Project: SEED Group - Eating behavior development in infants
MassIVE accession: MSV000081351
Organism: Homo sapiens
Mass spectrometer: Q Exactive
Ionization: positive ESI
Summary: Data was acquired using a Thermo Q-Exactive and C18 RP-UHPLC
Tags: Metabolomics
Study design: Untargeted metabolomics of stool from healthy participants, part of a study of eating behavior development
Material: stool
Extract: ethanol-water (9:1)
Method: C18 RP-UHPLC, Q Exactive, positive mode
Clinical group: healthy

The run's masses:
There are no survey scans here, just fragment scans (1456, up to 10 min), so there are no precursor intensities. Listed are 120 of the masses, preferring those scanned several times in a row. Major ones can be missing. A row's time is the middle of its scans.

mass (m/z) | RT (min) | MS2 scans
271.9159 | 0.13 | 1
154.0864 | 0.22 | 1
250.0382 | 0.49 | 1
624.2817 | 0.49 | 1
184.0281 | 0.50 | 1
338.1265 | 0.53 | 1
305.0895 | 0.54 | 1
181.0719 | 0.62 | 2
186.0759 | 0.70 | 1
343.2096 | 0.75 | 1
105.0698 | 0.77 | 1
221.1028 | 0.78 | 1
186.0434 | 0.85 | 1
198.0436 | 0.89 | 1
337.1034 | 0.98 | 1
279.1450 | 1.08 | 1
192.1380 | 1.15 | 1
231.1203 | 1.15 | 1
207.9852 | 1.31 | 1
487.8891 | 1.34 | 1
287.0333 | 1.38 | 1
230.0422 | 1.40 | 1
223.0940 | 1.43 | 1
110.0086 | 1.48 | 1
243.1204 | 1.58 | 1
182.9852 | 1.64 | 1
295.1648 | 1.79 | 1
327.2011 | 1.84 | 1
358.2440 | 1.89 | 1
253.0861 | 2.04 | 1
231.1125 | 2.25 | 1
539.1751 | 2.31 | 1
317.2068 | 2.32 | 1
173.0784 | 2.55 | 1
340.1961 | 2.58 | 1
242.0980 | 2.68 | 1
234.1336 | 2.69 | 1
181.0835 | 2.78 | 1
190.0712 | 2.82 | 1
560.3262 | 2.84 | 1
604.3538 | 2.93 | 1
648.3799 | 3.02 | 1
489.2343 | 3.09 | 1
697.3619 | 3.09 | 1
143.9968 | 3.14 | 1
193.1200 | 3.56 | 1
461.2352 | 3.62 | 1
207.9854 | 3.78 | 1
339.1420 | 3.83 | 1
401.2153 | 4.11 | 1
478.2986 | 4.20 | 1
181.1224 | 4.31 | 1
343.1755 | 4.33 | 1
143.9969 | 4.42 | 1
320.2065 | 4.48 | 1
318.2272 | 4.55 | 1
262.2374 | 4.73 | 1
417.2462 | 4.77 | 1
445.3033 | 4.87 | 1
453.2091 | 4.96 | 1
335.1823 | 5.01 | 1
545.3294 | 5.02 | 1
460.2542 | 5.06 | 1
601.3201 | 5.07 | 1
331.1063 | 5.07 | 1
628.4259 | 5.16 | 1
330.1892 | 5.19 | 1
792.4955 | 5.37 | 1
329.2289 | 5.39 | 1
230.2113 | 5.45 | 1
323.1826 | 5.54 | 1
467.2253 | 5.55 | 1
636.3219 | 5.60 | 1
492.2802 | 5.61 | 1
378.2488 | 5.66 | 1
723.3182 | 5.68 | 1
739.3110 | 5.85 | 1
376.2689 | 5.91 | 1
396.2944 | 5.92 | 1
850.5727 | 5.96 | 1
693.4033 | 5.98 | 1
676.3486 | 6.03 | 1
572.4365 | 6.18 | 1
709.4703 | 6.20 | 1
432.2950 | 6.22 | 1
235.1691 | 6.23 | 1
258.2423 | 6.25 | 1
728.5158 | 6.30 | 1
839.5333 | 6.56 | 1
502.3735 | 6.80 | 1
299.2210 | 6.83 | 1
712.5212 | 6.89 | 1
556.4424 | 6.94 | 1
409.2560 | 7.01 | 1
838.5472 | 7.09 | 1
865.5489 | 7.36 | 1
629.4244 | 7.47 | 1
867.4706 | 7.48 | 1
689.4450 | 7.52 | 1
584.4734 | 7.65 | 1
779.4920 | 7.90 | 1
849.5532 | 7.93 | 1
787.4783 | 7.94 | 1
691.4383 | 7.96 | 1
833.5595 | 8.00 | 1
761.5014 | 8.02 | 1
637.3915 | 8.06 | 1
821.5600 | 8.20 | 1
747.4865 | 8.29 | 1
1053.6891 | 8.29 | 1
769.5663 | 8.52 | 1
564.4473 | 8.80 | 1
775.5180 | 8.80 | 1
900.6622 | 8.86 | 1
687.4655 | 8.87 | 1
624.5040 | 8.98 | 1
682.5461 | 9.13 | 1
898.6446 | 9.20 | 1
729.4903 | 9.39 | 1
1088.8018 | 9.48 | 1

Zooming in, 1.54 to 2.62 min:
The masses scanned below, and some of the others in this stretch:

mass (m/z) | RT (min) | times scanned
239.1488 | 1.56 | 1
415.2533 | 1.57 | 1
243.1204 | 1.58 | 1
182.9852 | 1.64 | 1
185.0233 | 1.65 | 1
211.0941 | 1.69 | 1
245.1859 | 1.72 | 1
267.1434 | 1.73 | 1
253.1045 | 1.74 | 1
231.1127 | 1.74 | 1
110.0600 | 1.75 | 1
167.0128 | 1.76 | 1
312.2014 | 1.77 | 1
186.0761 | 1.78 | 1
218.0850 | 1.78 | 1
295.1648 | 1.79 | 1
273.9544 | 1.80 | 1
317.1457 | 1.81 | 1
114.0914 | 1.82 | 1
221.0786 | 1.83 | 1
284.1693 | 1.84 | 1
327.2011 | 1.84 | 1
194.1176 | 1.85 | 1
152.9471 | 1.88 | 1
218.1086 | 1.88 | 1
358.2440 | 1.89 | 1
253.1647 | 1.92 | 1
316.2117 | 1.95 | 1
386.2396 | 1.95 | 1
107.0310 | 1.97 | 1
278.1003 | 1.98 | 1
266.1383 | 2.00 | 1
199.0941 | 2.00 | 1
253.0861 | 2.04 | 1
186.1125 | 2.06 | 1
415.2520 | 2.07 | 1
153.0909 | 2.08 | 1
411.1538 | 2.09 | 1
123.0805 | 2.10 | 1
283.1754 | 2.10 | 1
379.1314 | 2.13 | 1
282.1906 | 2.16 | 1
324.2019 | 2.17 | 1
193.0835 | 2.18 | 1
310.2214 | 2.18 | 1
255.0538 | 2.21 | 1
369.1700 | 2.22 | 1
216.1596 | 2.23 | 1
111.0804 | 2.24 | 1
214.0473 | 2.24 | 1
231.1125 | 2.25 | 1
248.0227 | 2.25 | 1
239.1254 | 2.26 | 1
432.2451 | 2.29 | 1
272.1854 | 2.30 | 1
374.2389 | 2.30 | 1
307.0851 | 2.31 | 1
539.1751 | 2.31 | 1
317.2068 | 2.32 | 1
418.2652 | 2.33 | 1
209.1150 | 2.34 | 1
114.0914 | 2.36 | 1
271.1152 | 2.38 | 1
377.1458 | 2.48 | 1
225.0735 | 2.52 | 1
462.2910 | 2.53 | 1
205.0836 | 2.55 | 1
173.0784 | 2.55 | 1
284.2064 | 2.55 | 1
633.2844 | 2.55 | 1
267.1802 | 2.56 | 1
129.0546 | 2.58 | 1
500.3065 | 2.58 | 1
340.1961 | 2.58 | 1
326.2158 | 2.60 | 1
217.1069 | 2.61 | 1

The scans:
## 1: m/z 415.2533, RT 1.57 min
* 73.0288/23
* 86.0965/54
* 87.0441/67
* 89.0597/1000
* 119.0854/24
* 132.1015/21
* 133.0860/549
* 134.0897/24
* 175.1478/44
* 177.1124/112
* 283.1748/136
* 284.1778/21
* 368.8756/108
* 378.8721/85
Formula C18H38O10, ion [M+H]+. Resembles Nonaethylene glycol (OCCOCCOCCOCCOCCOCCOCCOCCOCCO) but not peak for peak; possibly an isomer. Compound class: Organic oxygen compounds > Organooxygen compounds.
Peak formulas, by exact mass:
87.0441 C4H7O2+
89.0597 C4H9O2+
177.1124 C8H17O4+
283.1748 C12H27O7+

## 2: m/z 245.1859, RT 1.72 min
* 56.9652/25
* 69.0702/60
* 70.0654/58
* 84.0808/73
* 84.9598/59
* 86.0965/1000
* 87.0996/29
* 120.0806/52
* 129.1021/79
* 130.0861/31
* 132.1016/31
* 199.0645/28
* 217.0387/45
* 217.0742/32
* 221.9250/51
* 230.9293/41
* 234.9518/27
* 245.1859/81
Formula C12H24N2O3, ion [M+H]+. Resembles Leucylleucine (CC(C)CC(N)C(=O)NC(CC(C)C)C(=O)O) but not peak for peak; possibly an isomer. The isomer H-Leu-Ile-OH (CCC(C)C(NC(=O)C(N)CC(C)C)C(=O)O) fits about as well. (Organic acids and derivatives / Carboxylic acids and derivatives).
Peak formulas, by exact mass:
70.0654 C4H8N+
84.0808 C5H10N+
86.0965 C5H12N+
120.0806 C8H10N+
129.1021 C6H13N2O+
132.1016 C6H14NO2+
245.1859 C12H25N2O3+ (precursor)

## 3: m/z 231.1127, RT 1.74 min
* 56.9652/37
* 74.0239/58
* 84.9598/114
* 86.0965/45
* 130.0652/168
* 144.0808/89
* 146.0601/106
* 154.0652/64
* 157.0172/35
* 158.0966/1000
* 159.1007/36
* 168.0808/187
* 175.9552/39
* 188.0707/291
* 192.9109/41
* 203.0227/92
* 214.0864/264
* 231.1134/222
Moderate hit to Tetrahydroharman-3-carboxylic acid, CC1NC(C(=O)O)Cc2c1[nH]c1ccccc21; C13H14N2O2 as [M+H]+. The formula is firmer than the structure. (Harmala alkaloids).
Peak formulas, by exact mass:
74.0239 C2H4NO2+
130.0652 C9H8N+
144.0808 C10H10N+ (loss of C3H5NO2)
146.0601 C9H8NO+ (loss of C4H7NO)
154.0652 C11H8N+ (loss of C2H7NO2)
158.0966 C11H12N+ (loss of C2H3NO2)
168.0808 C12H10N+ (loss of CH5NO2)
188.0707 C11H10NO2+ (loss of C2H5N)
214.0864 C13H12NO2+ (loss of NH3)
231.1134 C13H15N2O2+ (precursor)

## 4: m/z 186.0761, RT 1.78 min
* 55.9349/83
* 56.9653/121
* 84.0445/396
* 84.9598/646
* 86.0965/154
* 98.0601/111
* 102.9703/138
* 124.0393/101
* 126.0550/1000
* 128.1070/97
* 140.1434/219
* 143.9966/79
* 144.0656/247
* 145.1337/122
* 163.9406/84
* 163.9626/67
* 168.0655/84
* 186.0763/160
Ion formula C8H12NO4+; adduct and structure open.
Candidates for C8H13NO5 [M+H-H2O]+, with the chance of each:
CC(=O)NC1C2OCC(O2)C(O)C1O (0.17)
something else (0.83)
Peak formulas, by exact mass:
84.0445 C4H6NO+
86.0965 C5H12N+ (loss of C3O4)
98.0601 C5H8NO+ (loss of C3H4O3)
124.0393 C6H6NO2+ (loss of C2H6O2)
126.0550 C6H8NO2+ (loss of C2H4O2)
144.0656 C6H10NO3+ (loss of C2H2O)
168.0655 C8H10NO3+ (loss of H2O)
186.0763 C8H12NO4+ (precursor)

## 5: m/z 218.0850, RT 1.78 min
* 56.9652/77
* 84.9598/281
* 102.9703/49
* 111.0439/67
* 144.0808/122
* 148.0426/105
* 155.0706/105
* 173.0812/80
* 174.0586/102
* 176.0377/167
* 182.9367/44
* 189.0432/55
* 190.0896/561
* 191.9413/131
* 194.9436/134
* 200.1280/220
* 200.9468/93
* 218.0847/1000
Neutral losses: CO to 190.0896, C3H6 to 176.0377. Small ions: 155.0706 C8H11O3+, 111.0439 C6H7O2+.

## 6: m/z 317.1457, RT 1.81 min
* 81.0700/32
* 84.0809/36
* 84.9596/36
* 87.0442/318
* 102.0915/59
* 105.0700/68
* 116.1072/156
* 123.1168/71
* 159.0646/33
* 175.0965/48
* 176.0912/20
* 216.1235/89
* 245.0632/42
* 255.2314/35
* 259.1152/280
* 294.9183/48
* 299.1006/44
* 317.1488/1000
Small ions: 123.1168 C9H15+, 116.1072 C6H14NO+, 105.0700 C8H9+, 102.0915 C5H12NO+, 87.0442 C4H7O2+, 84.0809 C5H10N+, 81.0700 C6H9+.

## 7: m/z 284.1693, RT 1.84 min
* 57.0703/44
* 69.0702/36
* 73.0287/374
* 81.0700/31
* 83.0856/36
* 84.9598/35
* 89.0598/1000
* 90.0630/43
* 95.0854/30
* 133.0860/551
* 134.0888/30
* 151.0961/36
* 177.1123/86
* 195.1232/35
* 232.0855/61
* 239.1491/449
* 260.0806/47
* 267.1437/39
Ion C11H26NO7+, likely [M+NH4]+ of C11H22O7; structure open. Likely class: Carboxylic acids and derivatives.
Candidates for C11H22O7 [M+NH4]+, with the chance of each:
O=COCCOCCOCCOCCOCCO (in silico) (0.21)
something else (0.79)
Peak formulas, by exact mass:
57.0703 C4H9+
73.0287 C3H5O2+
89.0598 C4H9O2+
177.1123 C8H17O4+
239.1491 C10H23O6+ (loss of CH3NO)

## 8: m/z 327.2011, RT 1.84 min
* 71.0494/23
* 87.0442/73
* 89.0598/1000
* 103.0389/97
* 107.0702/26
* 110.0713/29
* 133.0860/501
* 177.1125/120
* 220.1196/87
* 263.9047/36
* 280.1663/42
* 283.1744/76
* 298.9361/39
C14H30O8, seen as [M+H]+; assigned to heptaethylene glycol, OCCOCCOCCOCCOCCOCCOCCO. Likely class: Organooxygen compounds.
Candidates for C14H30O8 [M+H]+, with the chance of each:
heptaethylene glycol, OCCOCCOCCOCCOCCOCCOCCO (0.96)
something else (0.04)
Peak formulas, by exact mass:
87.0442 C4H7O2+
89.0598 C4H9O2+ (*CCOCCO)
103.0389 C4H7O3+
177.1125 C8H17O4+ (*CCOCCOCCOCCO)
283.1744 C12H27O7+ (loss of C2H4O)

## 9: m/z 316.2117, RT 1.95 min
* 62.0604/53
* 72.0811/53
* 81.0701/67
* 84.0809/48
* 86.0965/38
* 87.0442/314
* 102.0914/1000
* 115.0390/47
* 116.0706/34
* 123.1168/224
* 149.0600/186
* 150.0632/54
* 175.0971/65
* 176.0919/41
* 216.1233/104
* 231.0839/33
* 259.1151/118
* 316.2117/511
Ion C16H30NO5+, likely [M+H]+ of C16H29NO5; structure open. Likely class: Fatty Acyls.
Candidates for C16H29NO5 [M+H]+, with the chance of each:
COC(=O)CCC(=O)OCCN1C(C)(C)CC(O)CC1(C)C (0.10)
CC1(C)CC(OC(=O)CCCC(=O)O)CC(C)(C)N1CCO (in silico) (0.04)
COC(=O)CCC(=O)OC1CC(C)(C)N(CCO)C(C)(C)C1 (in silico) (0.04)
something else (0.82)
Peak formulas, by exact mass:
62.0604 C2H8NO+
72.0811 C4H10N+
81.0701 C6H9+
84.0809 C5H10N+
87.0442 C4H7O2+
102.0914 C5H12NO+
115.0390 C5H7O3+
123.1168 C9H15+
149.0600 C9H9O2+
175.0971 C8H15O4+
176.0919 C7H14NO4+
216.1233 C10H18NO4+
316.2117 C16H30NO5+ (precursor)

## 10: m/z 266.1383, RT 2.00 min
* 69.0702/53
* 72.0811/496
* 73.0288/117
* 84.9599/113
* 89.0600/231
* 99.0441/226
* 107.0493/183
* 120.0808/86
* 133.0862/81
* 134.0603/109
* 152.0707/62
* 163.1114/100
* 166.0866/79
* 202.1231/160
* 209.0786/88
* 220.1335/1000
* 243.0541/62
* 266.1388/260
Ion formula C14H20NO4+; adduct and structure open.
Peak formulas, by exact mass:
69.0702 C5H9+
72.0811 C4H10N+
73.0288 C3H5O2+
99.0441 C5H7O2+
107.0493 C7H7O+
120.0808 C8H10N+
134.0603 C8H8NO+
152.0707 C8H10NO2+
163.1114 C11H15O+
166.0866 C9H12NO2+
202.1231 C13H16NO+ (loss of CH2O2 + H2O)
220.1335 C13H18NO2+ (loss of CH2O2)
266.1388 C14H20NO4+ (precursor)

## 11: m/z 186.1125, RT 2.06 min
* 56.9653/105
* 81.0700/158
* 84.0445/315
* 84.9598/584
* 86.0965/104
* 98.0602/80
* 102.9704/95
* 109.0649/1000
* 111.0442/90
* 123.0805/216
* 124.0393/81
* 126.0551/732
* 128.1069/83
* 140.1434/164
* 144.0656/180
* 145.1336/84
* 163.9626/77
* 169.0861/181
Ion formula C9H16NO3+; adduct and structure open.
Peak formulas, by exact mass:
81.0700 C6H9+
84.0445 C4H6NO+
86.0965 C5H12N+
98.0602 C5H8NO+ (loss of C4H8O2)
109.0649 C7H9O+ (loss of C2H7NO2)
111.0442 C6H7O2+ (loss of C3H9NO)
123.0805 C8H11O+ (loss of CH5NO2)
124.0393 C6H6NO2+
126.0551 C6H8NO2+ (loss of C3H8O)
128.1069 C7H14NO+ (loss of C2H2O2)
144.0656 C6H10NO3+ (loss of C3H6)
169.0861 C9H13O3+ (loss of NH3)

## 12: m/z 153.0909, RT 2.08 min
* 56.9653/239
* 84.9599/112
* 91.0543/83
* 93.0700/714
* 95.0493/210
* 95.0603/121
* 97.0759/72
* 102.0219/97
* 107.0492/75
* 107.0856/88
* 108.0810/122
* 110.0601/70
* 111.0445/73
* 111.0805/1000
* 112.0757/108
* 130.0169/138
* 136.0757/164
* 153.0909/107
Ion formula C9H13O2+; adduct and structure open.
Peak formulas, by exact mass:
91.0543 C7H7+ (loss of C2H6O2)
93.0700 C7H9+ (loss of C2H4O2)
95.0493 C6H7O+ (loss of C3H6O)
107.0492 C7H7O+ (loss of C2H6O)
107.0856 C8H11+ (loss of CH2O2)
111.0445 C6H7O2+ (loss of C3H6)
111.0805 C7H11O+ (loss of C2H2O)
153.0909 C9H13O2+ (precursor)

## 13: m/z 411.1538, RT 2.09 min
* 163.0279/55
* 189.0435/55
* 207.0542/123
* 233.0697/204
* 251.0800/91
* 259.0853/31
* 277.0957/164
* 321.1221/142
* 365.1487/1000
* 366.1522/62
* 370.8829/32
Neutral losses: CH2O2 to 365.1487. Formula candidates: C14H27N4O8S+ 0.18.

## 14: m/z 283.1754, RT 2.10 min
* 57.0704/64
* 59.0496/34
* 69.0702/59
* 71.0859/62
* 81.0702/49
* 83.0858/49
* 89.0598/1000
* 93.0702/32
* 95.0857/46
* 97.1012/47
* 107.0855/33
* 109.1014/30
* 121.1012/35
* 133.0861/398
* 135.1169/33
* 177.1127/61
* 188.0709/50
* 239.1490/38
Formula C12H26O7, ion [M+H]+. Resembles Hexaethylene glycol (C(COCCOCCOCCO)OCCOCCO) but not peak for peak; possibly an isomer. Belongs to Organooxygen compounds.
Peak formulas, by exact mass:
89.0598 C4H9O2+
177.1127 C8H17O4+
239.1490 C10H23O6+ (loss of C2H4O)

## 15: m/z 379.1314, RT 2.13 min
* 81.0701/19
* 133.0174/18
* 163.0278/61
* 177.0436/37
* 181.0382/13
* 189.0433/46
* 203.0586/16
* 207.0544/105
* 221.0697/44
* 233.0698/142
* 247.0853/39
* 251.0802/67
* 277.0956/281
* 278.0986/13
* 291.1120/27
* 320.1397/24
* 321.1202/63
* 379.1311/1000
Reads as metal adduct ion.

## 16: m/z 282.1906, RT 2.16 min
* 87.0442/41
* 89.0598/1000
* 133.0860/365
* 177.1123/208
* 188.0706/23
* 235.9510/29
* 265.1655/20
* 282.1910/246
[M+NH4]+ of C12H24O6, probably 18-Crown-6, C1COCCOCCOCCOCCOCCO1. Likely class: Organooxygen compounds.
Candidates for C12H24O6 [M+NH4]+, with the chance of each:
18-Crown-6, C1COCCOCCOCCOCCOCCO1 (0.79)
something else (0.21)
Peak formulas, by exact mass:
87.0442 C4H7O2+
89.0598 C4H9O2+
177.1123 C8H17O4+
282.1910 C12H28NO6+ (precursor)

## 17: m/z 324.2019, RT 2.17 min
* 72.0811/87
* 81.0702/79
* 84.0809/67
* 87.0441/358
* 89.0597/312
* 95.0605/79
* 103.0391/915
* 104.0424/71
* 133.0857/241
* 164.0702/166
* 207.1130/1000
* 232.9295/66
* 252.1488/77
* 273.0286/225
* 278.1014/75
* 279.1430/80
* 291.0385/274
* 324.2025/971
Tentative composition C14H30NO7+. Another ion of the same compound would help confirm this.
Peak formulas, by exact mass:
72.0811 C4H10N+
81.0702 C6H9+
84.0809 C5H10N+
87.0441 C4H7O2+
89.0597 C4H9O2+
103.0391 C4H7O3+
164.0702 C9H10NO2+
279.1430 C12H23O7+ (loss of C2H7N)
324.2025 C14H30NO7+ (precursor)

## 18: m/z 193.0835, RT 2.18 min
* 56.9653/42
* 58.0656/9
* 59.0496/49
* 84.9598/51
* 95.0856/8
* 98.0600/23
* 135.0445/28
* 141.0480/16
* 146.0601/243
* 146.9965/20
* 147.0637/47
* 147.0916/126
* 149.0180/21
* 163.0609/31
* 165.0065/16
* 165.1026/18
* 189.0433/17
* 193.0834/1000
Ion formula C9H14NaO3+; adduct and structure open. Another ion of the same compound would help confirm this.

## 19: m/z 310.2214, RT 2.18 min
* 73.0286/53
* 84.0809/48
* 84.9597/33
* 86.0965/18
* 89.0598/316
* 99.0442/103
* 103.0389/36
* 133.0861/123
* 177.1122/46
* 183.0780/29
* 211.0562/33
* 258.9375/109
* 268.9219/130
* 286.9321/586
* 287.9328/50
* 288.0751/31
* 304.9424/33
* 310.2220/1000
Small ions: 103.0389 C4H7O3+, 99.0442 C5H7O2+, 89.0598 C4H9O2+, 84.0809 C5H10N+, 73.0286 C3H5O2+. Possible markers: 89.0598 (polyethylene glycol unit).

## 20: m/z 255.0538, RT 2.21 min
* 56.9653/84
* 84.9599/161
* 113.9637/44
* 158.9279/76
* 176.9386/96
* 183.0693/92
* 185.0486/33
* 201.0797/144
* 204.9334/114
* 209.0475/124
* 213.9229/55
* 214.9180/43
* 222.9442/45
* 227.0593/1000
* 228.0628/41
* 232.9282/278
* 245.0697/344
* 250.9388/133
Reads as metal adduct ion.

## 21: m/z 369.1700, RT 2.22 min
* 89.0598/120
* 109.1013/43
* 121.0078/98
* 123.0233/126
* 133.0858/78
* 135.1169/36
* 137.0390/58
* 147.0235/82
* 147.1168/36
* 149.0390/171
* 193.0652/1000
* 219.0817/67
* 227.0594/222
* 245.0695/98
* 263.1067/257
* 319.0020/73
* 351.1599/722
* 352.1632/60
Neutral losses: H2O to 351.1599. Small ions: 89.0598 C4H9O2+.

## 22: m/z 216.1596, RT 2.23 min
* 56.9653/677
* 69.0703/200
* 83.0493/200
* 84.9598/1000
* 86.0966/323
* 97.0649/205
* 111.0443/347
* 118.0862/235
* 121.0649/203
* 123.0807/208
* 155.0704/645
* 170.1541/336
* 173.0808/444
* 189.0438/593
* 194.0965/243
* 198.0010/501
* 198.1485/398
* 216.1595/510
Tentative composition C11H22NO3+.

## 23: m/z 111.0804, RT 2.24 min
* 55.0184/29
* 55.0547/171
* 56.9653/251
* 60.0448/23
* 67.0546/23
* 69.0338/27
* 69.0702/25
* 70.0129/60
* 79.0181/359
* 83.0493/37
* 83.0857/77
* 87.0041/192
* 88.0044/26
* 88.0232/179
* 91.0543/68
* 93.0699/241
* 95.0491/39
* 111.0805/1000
Ion C7H11O+, likely [M+H]+ of C7H10O; structure open.

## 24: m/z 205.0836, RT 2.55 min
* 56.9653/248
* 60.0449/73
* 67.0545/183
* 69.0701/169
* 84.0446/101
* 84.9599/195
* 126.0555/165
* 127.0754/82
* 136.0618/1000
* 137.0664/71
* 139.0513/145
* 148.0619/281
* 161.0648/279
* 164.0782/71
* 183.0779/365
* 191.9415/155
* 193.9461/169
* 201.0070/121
Small ions: 148.0619 C6H6N5+, 136.0618 C5H6N5+, 127.0754 C7H11O2+, 126.0555 C6H8NO2+, 84.0446 C4H6NO+, 69.0701 C5H9+, 67.0545 C5H7+, 60.0449 C2H6NO+. Possible markers: 136.0618 (protonated adenine).

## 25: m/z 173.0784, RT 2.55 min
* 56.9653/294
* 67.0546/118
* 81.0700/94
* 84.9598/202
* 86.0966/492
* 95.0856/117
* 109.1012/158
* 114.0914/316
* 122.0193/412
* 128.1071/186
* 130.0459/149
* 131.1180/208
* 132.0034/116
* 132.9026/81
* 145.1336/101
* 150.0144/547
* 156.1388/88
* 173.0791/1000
No annotation.

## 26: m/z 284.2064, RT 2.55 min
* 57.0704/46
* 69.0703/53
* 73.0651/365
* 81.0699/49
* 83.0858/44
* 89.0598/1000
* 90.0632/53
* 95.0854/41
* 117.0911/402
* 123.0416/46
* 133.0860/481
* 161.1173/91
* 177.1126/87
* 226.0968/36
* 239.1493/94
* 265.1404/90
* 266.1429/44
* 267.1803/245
Tentatively 3,6,9,12,15-Pentaoxaheptadecan-1-ol, CCOCCOCCOCCOCCOCCO (C12H26O6, [M+NH4]+). Likely class: Organooxygen compounds.
Candidates for C12H26O6 [M+NH4]+, with the chance of each:
3,6,9,12,15-Pentaoxaheptadecan-1-ol, CCOCCOCCOCCOCCOCCO (0.60)
something else (0.40)
Peak formulas, by exact mass:
57.0704 C4H9+
69.0703 C5H9+
73.0651 C4H9O+
81.0699 C6H9+
83.0858 C6H11+
89.0598 C4H9O2+
95.0854 C7H11+
117.0911 C6H13O2+
239.1493 C10H23O6+ (loss of C2H7N)
267.1803 C12H27O6+ (loss of NH3)

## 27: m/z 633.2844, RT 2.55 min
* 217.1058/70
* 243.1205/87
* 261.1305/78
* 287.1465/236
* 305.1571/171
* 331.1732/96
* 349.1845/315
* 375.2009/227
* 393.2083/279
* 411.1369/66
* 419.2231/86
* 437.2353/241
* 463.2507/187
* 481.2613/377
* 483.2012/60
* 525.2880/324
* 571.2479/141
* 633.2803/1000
Formula candidates: C32H45N2O9S+ 0.25.

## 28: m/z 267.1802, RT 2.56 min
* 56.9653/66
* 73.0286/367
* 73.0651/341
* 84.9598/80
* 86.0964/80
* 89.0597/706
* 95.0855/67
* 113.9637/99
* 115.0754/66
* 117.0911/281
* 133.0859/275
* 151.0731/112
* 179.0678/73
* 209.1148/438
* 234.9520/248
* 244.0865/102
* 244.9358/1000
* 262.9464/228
Appears at about the same time as scan 26, and the two masses fit one molecule, C12H26O6, as [M+NH4]+ there and [M+H]+ here. That would make the ion C12H27O6+.

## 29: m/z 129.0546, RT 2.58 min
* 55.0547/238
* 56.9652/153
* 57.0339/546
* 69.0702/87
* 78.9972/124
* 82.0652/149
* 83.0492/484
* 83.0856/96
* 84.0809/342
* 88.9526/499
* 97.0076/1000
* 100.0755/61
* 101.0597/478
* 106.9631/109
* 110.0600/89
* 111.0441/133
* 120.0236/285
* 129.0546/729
Neutral losses: H2O to 111.0441, CO to 101.0597, CH2O2 to 83.0492, C2H2O3 to 55.0547. Small ions: 111.0441 C6H7O2+, 101.0597 C5H9O2+, 83.0492 C5H7O+, 69.0702 C5H9+, 57.0339 C3H5O+, 55.0547 C4H7+.

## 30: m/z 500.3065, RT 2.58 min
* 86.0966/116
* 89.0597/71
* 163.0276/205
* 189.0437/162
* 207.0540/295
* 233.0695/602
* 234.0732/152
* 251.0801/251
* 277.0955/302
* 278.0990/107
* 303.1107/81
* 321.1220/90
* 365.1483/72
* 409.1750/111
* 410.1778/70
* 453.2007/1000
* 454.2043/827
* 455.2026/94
Tentative composition C23H42N5O7+. This scan alone may not settle the call. Some main peaks are unassigned, so the spectrum may be mixed.

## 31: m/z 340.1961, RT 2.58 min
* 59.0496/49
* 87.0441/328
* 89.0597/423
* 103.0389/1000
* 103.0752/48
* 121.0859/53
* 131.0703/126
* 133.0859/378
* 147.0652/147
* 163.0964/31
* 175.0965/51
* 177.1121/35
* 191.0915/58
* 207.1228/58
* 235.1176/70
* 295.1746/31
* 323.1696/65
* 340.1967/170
Tentatively 1,4,7,10,13,16,19-heptaoxacyclohenicosan-2-one, O=C1COCCOCCOCCOCCOCCOCCO1 (C14H26O8, [M+NH4]+).
Candidates for C14H26O8 [M+NH4]+, with the chance of each:
1,4,7,10,13,16,19-heptaoxacyclohenicosan-2-one, O=C1COCCOCCOCCOCCOCCOCCO1 (0.64)
something else (0.36)
Peak formulas, by exact mass:
59.0496 C3H7O+
87.0441 C4H7O2+
89.0597 C4H9O2+
103.0389 C4H7O3+
103.0752 C5H11O2+
121.0859 C5H13O3+
131.0703 C6H11O3+
147.0652 C6H11O4+
175.0965 C8H15O4+
191.0915 C8H15O5+
207.1228 C9H19O5+
235.1176 C10H19O6+
323.1696 C14H27O8+ (loss of NH3)
340.1967 C14H30NO8+ (precursor)

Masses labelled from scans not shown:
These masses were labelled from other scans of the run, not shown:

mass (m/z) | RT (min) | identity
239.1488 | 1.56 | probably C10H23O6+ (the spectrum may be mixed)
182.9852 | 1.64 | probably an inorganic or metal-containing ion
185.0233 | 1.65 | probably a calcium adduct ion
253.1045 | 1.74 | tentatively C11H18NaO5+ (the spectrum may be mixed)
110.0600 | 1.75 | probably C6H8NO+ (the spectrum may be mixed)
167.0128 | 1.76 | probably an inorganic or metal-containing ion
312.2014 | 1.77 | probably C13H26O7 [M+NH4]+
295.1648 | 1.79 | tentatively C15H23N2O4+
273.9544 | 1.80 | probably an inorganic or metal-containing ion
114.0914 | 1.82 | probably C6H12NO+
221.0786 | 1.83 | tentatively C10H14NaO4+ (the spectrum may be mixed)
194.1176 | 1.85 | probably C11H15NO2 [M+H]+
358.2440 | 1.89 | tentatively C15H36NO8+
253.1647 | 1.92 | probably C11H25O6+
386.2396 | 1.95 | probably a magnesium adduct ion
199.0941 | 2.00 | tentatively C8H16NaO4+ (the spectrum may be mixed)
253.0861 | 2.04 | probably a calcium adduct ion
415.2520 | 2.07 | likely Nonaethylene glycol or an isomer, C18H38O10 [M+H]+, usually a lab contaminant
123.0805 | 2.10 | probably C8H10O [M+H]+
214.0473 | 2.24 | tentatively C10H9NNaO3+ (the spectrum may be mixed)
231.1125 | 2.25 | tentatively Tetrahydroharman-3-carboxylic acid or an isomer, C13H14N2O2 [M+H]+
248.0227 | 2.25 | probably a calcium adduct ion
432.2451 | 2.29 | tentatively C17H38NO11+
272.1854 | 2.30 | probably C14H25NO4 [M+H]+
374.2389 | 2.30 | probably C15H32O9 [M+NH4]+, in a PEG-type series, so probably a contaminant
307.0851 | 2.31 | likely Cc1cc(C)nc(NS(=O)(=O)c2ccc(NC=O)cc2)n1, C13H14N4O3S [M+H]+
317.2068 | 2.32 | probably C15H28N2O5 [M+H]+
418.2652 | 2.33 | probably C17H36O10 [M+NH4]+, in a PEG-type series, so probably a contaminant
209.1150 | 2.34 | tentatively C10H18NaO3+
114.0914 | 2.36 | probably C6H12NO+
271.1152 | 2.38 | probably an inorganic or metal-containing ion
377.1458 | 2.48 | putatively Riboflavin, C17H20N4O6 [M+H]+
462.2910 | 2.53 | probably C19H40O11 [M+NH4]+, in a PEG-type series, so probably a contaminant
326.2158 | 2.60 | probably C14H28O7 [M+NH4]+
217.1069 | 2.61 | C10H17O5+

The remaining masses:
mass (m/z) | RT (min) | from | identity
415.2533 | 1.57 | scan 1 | tentatively Nonaethylene glycol or an isomer, C18H38O10 [M+H]+, usually a lab contaminant
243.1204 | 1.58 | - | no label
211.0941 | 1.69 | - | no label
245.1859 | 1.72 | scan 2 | tentatively Leucylleucine or an isomer, C12H24N2O3 [M+H]+
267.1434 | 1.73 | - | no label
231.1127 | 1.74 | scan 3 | tentatively Tetrahydroharman-3-carboxylic acid or an isomer, C13H14N2O2 [M+H]+
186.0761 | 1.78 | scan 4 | C8H12NO4+
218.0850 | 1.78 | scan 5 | no label
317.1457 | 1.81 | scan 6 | no label
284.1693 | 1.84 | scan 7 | probably C11H22O7 [M+NH4]+
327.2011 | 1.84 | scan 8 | heptaethylene glycol, C14H30O8 [M+H]+, usually a lab contaminant
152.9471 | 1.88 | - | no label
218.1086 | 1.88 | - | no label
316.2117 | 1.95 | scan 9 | probably C16H29NO5 [M+H]+
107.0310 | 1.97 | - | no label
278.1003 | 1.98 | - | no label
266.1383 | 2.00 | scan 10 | C14H20NO4+
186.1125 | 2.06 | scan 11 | C9H16NO3+
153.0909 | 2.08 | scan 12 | C9H13O2+
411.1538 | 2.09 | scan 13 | no label
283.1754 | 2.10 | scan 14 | tentatively Hexaethylene glycol or an isomer, C12H26O7 [M+H]+, usually a lab contaminant
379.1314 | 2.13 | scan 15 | probably a metal adduct ion
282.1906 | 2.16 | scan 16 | likely 18-Crown-6, C12H24O6 [M+NH4]+, usually a lab contaminant
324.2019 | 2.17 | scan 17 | tentatively C14H30NO7+
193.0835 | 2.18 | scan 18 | probably C9H14NaO3+
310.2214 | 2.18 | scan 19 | no label
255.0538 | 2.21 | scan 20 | probably a metal adduct ion
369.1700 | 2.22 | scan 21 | no label
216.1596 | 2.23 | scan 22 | tentatively C11H22NO3+
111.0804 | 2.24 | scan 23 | probably C7H10O [M+H]+
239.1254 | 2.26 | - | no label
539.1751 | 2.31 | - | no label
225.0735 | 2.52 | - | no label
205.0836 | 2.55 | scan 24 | no label
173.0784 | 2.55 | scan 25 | no label
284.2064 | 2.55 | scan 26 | tentatively 3,6,9,12,15-Pentaoxaheptadecan-1-ol, C12H26O6 [M+NH4]+, usually a lab contaminant
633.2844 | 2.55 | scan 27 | no label
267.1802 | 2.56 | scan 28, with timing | probably [M+H]+ of the molecule that gives 284.2064 (tentatively 3,6,9,12,15-Pentaoxaheptadecan-1-ol), usually a lab contaminant
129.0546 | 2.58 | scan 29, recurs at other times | no label (perhaps background, or a peak's tail)
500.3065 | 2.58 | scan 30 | tentatively C23H42N5O7+ (the spectrum may be mixed)
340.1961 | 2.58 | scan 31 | tentatively 1,4,7,10,13,16,19-heptaoxacyclohenicosan-2-one, C14H26O8 [M+NH4]+, usually a lab contaminant

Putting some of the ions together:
- At 2.55 min, 2 masses probably come from one molecule, tentatively 3,6,9,12,15-Pentaoxaheptadecan-1-ol (C12H26O6), usually a lab contaminant: 284.2064 [M+NH4]+ and 267.1802 [M+H]+.